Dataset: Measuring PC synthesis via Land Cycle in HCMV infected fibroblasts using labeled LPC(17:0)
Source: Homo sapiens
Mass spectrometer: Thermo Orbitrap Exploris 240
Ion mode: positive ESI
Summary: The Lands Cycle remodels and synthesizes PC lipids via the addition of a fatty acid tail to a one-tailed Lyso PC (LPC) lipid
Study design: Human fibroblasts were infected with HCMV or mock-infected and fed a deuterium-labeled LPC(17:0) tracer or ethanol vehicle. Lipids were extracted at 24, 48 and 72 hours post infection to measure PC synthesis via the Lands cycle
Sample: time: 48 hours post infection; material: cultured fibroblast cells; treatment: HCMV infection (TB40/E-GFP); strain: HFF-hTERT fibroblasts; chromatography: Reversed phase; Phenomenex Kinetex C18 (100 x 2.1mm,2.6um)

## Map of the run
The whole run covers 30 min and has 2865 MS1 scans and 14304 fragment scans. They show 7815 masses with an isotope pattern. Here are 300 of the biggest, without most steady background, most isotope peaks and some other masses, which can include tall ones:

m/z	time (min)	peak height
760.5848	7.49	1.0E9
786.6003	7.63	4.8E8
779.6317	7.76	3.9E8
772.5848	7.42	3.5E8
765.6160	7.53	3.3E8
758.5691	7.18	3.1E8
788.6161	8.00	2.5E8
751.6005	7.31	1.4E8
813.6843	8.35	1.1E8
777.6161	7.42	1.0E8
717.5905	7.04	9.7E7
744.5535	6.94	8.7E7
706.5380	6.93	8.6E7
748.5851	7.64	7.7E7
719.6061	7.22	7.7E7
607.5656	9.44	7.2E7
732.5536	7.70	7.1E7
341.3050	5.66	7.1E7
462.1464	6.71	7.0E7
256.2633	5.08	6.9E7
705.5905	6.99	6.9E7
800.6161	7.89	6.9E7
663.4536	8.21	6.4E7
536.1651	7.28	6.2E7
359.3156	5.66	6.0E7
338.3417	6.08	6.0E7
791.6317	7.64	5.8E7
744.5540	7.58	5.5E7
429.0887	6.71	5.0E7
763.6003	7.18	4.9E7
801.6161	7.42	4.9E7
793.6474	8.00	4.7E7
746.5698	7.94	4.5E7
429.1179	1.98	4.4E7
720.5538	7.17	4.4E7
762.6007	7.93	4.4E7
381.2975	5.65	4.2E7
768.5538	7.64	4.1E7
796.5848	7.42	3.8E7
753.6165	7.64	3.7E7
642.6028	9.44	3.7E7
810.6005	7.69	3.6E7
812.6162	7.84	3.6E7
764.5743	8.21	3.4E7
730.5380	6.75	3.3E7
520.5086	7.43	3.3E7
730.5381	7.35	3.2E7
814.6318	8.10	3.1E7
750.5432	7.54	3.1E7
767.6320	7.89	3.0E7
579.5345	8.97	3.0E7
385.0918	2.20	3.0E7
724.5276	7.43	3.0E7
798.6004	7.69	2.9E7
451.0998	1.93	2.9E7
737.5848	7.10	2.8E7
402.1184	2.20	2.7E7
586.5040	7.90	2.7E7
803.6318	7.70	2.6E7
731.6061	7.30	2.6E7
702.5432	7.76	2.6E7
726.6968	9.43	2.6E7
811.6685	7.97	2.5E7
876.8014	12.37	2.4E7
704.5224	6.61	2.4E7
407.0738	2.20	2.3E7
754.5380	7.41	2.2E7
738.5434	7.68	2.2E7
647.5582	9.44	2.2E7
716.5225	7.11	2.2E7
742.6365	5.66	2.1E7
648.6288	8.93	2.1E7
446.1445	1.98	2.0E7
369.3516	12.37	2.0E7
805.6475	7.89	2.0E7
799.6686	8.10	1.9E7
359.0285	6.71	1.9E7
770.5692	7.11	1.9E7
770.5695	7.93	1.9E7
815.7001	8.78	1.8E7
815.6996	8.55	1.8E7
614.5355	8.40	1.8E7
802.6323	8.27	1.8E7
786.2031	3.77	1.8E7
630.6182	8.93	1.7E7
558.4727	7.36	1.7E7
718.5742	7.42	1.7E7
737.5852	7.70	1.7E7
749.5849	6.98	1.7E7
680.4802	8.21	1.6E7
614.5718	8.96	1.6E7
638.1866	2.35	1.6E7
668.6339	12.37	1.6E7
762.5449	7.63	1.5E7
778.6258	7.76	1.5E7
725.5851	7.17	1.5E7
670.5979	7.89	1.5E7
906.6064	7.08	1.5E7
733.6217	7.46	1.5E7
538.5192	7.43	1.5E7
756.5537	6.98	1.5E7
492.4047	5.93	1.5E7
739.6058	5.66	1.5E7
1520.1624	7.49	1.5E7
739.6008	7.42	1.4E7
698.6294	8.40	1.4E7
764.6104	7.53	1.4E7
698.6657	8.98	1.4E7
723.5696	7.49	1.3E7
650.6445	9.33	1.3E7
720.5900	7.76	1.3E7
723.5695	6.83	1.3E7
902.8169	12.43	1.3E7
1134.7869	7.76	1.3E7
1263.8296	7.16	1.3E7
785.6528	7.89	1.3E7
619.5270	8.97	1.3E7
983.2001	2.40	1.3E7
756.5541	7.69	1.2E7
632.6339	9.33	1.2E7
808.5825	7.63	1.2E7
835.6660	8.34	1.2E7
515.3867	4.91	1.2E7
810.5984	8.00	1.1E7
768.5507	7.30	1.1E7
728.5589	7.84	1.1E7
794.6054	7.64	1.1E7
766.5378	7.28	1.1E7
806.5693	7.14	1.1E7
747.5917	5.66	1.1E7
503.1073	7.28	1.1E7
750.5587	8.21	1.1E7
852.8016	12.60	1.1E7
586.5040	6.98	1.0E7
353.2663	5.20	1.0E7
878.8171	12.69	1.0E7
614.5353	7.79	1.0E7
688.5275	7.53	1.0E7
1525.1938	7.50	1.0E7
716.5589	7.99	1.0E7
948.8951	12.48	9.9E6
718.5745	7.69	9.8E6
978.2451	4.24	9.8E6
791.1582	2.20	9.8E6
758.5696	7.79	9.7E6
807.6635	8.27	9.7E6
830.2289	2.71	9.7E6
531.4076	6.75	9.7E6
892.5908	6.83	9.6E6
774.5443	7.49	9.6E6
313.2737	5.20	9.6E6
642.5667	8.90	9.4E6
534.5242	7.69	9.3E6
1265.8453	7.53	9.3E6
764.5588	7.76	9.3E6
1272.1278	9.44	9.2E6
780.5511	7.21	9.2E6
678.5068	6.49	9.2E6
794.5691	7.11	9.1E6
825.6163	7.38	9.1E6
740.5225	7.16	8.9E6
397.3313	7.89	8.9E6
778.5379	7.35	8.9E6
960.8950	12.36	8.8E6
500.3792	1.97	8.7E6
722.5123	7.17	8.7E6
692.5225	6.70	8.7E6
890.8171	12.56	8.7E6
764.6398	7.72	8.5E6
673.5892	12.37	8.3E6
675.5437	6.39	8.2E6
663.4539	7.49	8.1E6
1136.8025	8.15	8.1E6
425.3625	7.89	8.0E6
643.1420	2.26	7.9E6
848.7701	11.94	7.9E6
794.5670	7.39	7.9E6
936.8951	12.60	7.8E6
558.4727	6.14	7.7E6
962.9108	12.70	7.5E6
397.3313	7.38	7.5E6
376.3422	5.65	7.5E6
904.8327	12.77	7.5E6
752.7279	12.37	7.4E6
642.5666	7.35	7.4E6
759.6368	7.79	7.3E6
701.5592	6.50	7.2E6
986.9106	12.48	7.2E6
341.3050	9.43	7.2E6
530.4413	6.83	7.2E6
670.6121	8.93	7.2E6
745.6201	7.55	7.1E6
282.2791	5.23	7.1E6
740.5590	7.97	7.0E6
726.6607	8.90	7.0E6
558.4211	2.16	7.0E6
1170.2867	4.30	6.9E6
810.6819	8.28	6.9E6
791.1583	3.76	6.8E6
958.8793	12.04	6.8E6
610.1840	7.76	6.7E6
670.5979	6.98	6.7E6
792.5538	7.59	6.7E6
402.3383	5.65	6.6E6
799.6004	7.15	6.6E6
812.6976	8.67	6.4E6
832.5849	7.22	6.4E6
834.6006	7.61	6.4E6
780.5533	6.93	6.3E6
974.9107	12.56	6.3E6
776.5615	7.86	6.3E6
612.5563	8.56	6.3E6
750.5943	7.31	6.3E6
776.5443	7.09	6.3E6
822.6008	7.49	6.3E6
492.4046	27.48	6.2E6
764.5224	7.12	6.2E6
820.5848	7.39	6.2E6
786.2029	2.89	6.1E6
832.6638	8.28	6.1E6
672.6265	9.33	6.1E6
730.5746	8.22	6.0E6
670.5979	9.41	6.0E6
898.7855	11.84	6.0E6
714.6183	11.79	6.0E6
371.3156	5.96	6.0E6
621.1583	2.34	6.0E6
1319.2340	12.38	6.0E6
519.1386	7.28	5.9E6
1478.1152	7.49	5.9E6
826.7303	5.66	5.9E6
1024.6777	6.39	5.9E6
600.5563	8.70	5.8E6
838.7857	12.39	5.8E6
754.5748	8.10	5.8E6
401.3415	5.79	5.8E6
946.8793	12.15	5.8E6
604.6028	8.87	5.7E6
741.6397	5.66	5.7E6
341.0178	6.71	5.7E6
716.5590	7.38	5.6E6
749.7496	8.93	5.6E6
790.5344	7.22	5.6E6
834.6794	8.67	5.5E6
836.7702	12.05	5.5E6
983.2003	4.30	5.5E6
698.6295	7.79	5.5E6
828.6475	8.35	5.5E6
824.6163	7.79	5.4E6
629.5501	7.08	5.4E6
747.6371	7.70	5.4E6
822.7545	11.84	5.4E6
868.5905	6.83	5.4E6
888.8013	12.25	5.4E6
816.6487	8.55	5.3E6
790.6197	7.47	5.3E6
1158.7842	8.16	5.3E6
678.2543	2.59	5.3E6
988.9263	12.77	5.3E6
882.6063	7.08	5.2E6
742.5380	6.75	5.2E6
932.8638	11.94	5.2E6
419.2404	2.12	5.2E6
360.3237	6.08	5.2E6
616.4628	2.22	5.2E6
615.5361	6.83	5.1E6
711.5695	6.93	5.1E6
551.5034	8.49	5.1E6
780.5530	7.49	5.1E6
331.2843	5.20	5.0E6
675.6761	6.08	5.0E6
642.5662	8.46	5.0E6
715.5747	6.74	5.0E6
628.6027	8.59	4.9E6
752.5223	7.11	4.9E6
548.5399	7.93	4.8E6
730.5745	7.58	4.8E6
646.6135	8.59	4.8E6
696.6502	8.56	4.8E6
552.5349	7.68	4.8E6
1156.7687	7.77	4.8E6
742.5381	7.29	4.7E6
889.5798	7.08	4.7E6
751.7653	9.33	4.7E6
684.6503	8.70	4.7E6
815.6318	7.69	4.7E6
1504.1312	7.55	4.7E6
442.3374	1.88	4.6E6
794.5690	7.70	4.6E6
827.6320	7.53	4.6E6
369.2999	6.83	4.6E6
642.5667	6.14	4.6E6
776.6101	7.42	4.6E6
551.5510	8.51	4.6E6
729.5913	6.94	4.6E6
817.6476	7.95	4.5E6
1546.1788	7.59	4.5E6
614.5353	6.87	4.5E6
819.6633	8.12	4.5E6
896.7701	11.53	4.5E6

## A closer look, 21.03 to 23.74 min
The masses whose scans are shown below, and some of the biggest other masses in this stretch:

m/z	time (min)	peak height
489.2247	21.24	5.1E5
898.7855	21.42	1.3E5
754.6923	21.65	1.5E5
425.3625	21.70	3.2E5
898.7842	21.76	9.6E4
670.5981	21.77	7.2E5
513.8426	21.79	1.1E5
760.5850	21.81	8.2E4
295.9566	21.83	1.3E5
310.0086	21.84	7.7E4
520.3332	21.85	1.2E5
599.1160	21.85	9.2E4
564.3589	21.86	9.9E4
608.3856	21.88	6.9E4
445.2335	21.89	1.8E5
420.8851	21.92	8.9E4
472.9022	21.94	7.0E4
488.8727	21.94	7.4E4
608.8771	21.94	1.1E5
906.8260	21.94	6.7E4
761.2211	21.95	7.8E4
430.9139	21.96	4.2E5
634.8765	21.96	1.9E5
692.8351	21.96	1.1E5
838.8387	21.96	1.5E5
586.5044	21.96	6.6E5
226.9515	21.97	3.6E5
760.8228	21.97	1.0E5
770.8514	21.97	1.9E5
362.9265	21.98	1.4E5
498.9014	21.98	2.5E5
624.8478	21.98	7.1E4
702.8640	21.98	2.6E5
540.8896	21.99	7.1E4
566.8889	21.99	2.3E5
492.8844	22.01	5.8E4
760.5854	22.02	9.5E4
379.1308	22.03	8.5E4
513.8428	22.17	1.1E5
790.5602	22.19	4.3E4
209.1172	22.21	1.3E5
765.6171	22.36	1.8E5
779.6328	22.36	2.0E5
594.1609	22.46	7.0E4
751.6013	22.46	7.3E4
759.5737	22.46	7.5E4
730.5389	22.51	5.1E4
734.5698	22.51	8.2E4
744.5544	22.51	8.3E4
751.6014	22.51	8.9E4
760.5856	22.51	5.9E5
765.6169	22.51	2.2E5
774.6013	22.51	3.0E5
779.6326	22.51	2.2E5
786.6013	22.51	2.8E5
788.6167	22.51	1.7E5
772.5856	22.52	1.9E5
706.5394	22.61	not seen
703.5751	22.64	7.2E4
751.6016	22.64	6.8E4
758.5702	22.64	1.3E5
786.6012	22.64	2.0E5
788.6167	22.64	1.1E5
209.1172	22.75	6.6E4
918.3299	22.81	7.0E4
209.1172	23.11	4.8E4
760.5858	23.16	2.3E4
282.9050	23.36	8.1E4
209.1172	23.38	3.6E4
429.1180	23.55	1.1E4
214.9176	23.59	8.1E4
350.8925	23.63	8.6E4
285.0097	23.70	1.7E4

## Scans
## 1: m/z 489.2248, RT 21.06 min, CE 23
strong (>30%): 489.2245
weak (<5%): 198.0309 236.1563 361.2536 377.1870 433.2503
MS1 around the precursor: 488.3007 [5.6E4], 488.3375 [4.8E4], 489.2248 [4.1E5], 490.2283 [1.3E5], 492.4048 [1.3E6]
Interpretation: Tentative composition C28H34NaO6+.

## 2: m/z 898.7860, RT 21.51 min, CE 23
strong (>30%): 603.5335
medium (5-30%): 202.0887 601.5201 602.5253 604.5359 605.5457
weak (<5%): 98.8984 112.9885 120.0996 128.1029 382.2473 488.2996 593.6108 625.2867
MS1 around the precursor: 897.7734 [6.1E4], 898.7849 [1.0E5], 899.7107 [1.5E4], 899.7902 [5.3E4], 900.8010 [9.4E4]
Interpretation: C57H104NO6+; most likely C57H100O6 as [M+NH4]+. No structure assigned. Estimated probability 0.98.
Peak formulas, by exact mass:
601.5201 C39H69O4+
603.5335 C39H71O4+

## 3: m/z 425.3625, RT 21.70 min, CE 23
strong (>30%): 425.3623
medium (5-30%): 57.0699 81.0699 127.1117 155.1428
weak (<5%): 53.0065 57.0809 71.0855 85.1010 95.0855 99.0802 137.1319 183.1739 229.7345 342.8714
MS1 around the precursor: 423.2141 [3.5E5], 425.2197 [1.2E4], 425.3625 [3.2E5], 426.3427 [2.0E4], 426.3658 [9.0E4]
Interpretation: The ion is C26H49O4+. Estimated probability 1.00.
Peak formulas, by exact mass:
57.0699 C4H9+
71.0855 C5H11+
81.0699 C6H9+
85.1010 C6H13+
95.0855 C7H11+
99.0802 C6H11O+
127.1117 C8H15O+
137.1319 C10H17+
155.1428 C10H19O+
183.1739 C12H23O+
425.3623 C26H49O4+ (precursor)

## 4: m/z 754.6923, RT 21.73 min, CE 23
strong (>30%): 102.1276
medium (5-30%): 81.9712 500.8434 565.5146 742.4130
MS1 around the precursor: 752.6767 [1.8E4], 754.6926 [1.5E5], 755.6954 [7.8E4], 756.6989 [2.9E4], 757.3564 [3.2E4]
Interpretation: The ion is C46H92NO6+. Estimated probability 0.93.

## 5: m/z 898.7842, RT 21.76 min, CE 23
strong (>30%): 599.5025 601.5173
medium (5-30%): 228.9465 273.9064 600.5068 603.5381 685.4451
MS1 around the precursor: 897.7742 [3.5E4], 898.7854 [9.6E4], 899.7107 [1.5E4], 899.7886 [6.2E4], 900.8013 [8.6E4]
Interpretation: triacylglycerol; TG 54:5; C57H100O6; [M+NH4]+. Only the total of carbons and double bonds is known.
Peak formulas, by exact mass:
599.5025 C39H67O4+
601.5173 C39H69O4+

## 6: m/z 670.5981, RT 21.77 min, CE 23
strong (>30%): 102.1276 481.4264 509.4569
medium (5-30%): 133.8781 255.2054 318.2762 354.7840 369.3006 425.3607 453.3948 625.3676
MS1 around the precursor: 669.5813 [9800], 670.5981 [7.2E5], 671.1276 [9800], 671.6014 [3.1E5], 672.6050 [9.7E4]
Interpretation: The ion is C40H80NO6+. Estimated probability 0.99.
Peak formulas, by exact mass:
369.3006 C22H41O4+
453.3948 C28H53O4+
481.4264 C30H57O4+
509.4569 C32H61O4+

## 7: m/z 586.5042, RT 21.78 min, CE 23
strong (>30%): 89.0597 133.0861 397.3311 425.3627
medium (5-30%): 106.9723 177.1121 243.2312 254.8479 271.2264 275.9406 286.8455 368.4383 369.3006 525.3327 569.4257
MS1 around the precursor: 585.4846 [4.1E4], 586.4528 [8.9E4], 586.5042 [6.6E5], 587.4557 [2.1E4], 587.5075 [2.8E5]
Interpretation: Tentative composition C34H68NO6+.
Peak formulas, by exact mass:
243.2312 C15H31O2+
271.2264 C16H31O3+
369.3006 C22H41O4+
397.3311 C24H45O4+
425.3627 C26H49O4+

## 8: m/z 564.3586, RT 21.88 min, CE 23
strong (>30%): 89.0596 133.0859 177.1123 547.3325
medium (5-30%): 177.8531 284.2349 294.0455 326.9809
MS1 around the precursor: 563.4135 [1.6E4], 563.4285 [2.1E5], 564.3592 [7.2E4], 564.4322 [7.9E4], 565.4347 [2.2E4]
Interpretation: [M+NH4]+ of C24H50O13, probably dodecaethylene glycol, OCCOCCOCCOCCOCCOCCOCCOCCOCCOCCOCCOCCO. Estimated probability 0.70. The spectrum may be mixed.
Ranked candidates for C24H50O13 [M+NH4]+:
dodecaethylene glycol, OCCOCCOCCOCCOCCOCCOCCOCCOCCOCCOCCOCCO, p=70%
none of these, p=30%
Peak formulas, by exact mass:
89.0596 C4H9O2+ from *CCOCCO
133.0859 C6H13O3+ from *CCOCCOCCO
177.1123 C8H17O4+ from *CCOCCOCCOCCO
547.3325 C24H51O13+

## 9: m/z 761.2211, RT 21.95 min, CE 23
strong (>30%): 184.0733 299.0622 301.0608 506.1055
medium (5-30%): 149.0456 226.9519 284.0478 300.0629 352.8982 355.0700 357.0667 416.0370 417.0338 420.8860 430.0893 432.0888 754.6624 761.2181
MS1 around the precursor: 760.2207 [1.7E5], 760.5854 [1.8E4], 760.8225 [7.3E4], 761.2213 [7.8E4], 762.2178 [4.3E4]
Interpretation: Not annotated. The spectrum may be mixed.

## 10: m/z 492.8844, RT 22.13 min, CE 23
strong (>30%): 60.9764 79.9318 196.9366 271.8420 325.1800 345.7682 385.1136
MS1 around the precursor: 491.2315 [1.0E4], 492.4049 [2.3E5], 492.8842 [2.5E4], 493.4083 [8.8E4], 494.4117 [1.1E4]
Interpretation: Reads as inorganic or metal-containing ion. Estimated probability 0.65. The spectrum may be mixed.

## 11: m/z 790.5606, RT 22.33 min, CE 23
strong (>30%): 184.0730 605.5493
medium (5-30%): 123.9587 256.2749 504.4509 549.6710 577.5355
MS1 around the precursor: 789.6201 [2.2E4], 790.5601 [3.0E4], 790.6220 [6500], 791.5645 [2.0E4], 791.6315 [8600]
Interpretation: PS 36:1, C42H80NO10P, [M+H]+; phosphatidylserine by its class-specific fragments.
Peak formulas, by exact mass:
577.5355 C41H69O+
605.5493 C39H73O4+

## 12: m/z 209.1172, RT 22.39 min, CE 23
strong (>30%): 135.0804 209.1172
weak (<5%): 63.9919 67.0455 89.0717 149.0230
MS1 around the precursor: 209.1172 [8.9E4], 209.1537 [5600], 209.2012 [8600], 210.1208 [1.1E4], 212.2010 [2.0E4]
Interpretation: The ion is C12H17O3+. Estimated probability 0.96.
Peak formulas, by exact mass:
135.0804 C9H11O+
209.1172 C12H17O3+ (precursor)

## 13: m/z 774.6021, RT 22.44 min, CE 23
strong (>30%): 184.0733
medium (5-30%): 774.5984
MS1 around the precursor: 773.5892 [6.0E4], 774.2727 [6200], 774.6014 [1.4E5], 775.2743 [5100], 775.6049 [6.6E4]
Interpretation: phosphatidylcholine; PC 35:1; C43H84NO8P; [M+H]+. Sum composition; the individual chains are not resolved.
Peak formulas, by exact mass:
184.0733 C5H15NO4P+
774.5984 C43H85NO8P+ (precursor)

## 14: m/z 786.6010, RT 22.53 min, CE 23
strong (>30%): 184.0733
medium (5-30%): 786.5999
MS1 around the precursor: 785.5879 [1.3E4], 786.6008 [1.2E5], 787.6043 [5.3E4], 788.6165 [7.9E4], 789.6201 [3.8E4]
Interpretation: [M+H]+ of PC 36:2, C44H84NO8P (rule-based lipid annotation).
Peak formulas, by exact mass:
184.0733 C5H15NO4P+
786.5999 C44H85NO8P+ (precursor)

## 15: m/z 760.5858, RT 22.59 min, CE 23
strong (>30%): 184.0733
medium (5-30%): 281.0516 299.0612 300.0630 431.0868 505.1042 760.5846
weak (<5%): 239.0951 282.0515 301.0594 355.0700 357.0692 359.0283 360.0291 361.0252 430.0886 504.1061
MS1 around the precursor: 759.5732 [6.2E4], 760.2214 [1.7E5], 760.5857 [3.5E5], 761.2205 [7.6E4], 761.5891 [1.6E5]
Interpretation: [M+H]+ of PC 34:1, C42H82NO8P (rule-based lipid annotation). Only the total of carbons and double bonds is known.
Peak formulas, by exact mass:
184.0733 C5H15NO4P+
760.5846 C42H83NO8P+ (precursor)

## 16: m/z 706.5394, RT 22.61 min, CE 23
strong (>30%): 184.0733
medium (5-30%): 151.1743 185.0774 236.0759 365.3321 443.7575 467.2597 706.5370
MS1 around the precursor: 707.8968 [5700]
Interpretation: PC 30:0, C38H76NO8P, [M+H]+; phosphatidylcholine by its class-specific fragments. Sum composition; the individual chains are not resolved.
Peak formulas, by exact mass:
184.0733 C5H15NO4P+
706.5370 C38H77NO8P+ (precursor)

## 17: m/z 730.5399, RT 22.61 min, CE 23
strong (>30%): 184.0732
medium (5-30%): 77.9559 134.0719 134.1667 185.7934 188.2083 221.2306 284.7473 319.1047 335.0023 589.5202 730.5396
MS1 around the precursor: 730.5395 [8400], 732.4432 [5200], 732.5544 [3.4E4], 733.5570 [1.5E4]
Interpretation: Tentative composition C40H77NO8P+. A better scan would help confirm this. Estimated probability 0.81.
Peak formulas, by exact mass:
134.0719 C9H10O+•
184.0732 C5H15NO4P+
589.5202 C38H69O4+
730.5396 C40H77NO8P+ (precursor)

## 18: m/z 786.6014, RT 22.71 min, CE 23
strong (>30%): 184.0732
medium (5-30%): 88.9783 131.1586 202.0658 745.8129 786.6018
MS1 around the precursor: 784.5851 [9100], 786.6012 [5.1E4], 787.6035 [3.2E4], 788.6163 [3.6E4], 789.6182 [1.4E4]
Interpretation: phosphatidylcholine; PC 36:2; C44H84NO8P; [M+H]+.
Peak formulas, by exact mass:
184.0732 C5H15NO4P+
202.0658 C15H8N+
786.6018 C44H85NO8P+ (precursor)

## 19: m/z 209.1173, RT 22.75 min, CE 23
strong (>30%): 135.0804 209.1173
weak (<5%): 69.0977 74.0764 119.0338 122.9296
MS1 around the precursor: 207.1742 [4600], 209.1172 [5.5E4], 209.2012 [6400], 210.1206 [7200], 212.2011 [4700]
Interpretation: The ion is C12H17O3+. Estimated probability 0.98.
Peak formulas, by exact mass:
135.0804 C9H11O+
209.1173 C12H17O3+ (precursor)

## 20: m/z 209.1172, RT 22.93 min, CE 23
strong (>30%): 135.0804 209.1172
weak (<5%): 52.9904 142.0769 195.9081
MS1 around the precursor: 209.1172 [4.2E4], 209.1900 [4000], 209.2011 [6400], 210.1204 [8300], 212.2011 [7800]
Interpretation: The ion is C12H17O3+. Estimated probability 0.98.
Peak formulas, by exact mass:
135.0804 C9H11O+
209.1172 C12H17O3+ (precursor)

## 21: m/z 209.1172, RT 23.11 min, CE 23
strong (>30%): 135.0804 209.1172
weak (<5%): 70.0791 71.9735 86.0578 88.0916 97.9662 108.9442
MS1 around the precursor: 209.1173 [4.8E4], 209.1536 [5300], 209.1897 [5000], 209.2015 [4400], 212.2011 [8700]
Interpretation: The ion is C12H17O3+. Estimated probability 0.97.
Peak formulas, by exact mass:
135.0804 C9H11O+
209.1172 C12H17O3+ (precursor)

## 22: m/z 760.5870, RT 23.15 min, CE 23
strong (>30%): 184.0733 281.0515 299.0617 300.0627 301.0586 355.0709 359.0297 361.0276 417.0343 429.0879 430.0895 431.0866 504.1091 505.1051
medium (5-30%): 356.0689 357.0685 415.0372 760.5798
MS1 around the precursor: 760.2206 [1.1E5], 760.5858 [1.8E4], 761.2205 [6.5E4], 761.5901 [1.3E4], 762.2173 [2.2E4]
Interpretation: Unknown. The spectrum may be mixed.

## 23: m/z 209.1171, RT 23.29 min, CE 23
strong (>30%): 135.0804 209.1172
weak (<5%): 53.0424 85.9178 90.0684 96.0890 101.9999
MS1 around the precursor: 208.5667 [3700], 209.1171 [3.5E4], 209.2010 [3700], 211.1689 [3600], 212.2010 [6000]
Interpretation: The ion is C12H17O3+. Estimated probability 0.97.
Peak formulas, by exact mass:
135.0804 C9H11O+
209.1172 C12H17O3+ (precursor)

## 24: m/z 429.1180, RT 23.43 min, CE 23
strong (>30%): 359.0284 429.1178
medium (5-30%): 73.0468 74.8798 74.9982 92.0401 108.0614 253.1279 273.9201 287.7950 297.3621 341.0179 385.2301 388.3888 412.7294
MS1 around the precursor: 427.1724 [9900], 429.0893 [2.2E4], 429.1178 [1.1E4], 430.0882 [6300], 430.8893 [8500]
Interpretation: Reads as siloxane background ion. Estimated probability 0.95. The spectrum may be mixed.

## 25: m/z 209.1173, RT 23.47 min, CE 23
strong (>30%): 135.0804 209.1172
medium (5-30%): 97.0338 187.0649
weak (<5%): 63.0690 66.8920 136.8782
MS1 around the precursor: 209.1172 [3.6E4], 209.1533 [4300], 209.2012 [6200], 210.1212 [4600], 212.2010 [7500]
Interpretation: The ion is C12H17O3+. Estimated probability 0.95.
Peak formulas, by exact mass:
135.0804 C9H11O+
209.1172 C12H17O3+ (precursor)

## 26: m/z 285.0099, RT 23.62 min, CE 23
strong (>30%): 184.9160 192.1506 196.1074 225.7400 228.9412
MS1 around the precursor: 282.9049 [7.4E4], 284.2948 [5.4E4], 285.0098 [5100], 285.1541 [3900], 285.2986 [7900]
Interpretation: Reads as inorganic or metal-containing ion. Estimated probability 0.65. The spectrum may be mixed.

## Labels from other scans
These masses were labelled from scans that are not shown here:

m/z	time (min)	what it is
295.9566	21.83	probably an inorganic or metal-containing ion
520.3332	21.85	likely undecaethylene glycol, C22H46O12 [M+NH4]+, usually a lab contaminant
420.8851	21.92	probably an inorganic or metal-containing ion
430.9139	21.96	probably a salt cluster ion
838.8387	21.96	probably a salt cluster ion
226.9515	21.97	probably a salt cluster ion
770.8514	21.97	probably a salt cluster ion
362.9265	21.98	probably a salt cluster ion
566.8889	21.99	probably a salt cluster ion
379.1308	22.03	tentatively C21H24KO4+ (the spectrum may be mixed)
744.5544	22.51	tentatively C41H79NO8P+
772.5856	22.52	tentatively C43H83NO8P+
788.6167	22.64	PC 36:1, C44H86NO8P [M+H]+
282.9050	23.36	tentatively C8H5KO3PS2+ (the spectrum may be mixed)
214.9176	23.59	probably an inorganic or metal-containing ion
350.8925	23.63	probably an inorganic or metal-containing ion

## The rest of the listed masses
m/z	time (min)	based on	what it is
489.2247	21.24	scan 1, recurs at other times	tentatively C28H34NaO6+ (perhaps background, or a peak's tail)
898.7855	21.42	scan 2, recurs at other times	probably C57H100O6 [M+NH4]+ (perhaps background, or a peak's tail)
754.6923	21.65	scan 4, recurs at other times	C46H92NO6+ (perhaps background, or a peak's tail)
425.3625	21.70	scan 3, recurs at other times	C26H49O4+ (perhaps background, or a peak's tail)
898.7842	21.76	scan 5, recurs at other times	TG 54:5, C57H100O6 [M+NH4]+ (perhaps background, or a peak's tail)
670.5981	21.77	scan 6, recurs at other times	C40H80NO6+ (perhaps background, or a peak's tail)
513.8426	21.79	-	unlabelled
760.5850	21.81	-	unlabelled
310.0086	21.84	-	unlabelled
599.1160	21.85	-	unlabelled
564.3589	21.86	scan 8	likely dodecaethylene glycol, C24H50O13 [M+NH4]+ (the spectrum may be mixed), usually a lab contaminant
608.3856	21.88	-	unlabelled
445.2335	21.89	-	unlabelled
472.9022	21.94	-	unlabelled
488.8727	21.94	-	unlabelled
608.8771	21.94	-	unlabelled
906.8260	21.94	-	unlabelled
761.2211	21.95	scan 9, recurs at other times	unlabelled (perhaps background, or a peak's tail)
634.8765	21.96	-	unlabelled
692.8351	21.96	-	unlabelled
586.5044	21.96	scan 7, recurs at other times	tentatively C34H68NO6+ (perhaps background, or a peak's tail)
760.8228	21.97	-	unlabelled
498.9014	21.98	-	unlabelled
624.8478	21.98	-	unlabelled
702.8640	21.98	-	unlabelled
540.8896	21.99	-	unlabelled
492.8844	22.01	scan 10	probably an inorganic or metal-containing ion
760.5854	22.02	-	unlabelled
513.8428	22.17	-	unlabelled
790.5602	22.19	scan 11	PS 36:1, C42H80NO10P [M+H]+
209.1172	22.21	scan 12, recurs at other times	C12H17O3+ (perhaps background, or a peak's tail)
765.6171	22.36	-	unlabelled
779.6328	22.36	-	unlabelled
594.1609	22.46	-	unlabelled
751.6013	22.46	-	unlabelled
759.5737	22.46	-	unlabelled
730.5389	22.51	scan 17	tentatively C40H77NO8P+
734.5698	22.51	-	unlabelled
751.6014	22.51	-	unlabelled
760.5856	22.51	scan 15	PC 34:1, C42H82NO8P [M+H]+
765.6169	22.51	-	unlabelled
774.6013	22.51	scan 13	PC 35:1, C43H84NO8P [M+H]+
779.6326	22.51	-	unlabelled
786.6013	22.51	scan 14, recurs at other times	PC 36:2, C44H84NO8P [M+H]+ (perhaps background, or a peak's tail)
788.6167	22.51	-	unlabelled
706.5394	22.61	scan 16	PC 30:0, C38H76NO8P [M+H]+ (not in the survey scan, so doubtful)
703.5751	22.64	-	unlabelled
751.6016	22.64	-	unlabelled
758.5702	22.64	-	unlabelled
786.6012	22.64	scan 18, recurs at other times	PC 36:2, C44H84NO8P [M+H]+ (perhaps background, or a peak's tail)
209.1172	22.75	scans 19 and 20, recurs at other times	C12H17O3+ (perhaps background, or a peak's tail)
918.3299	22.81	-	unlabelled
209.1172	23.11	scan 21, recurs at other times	C12H17O3+ (perhaps background, or a peak's tail)
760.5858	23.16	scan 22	unlabelled
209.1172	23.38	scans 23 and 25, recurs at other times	C12H17O3+ (perhaps background, or a peak's tail)
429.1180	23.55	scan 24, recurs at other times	probably a siloxane background ion (perhaps background, or a peak's tail)
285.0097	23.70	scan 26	probably an inorganic or metal-containing ion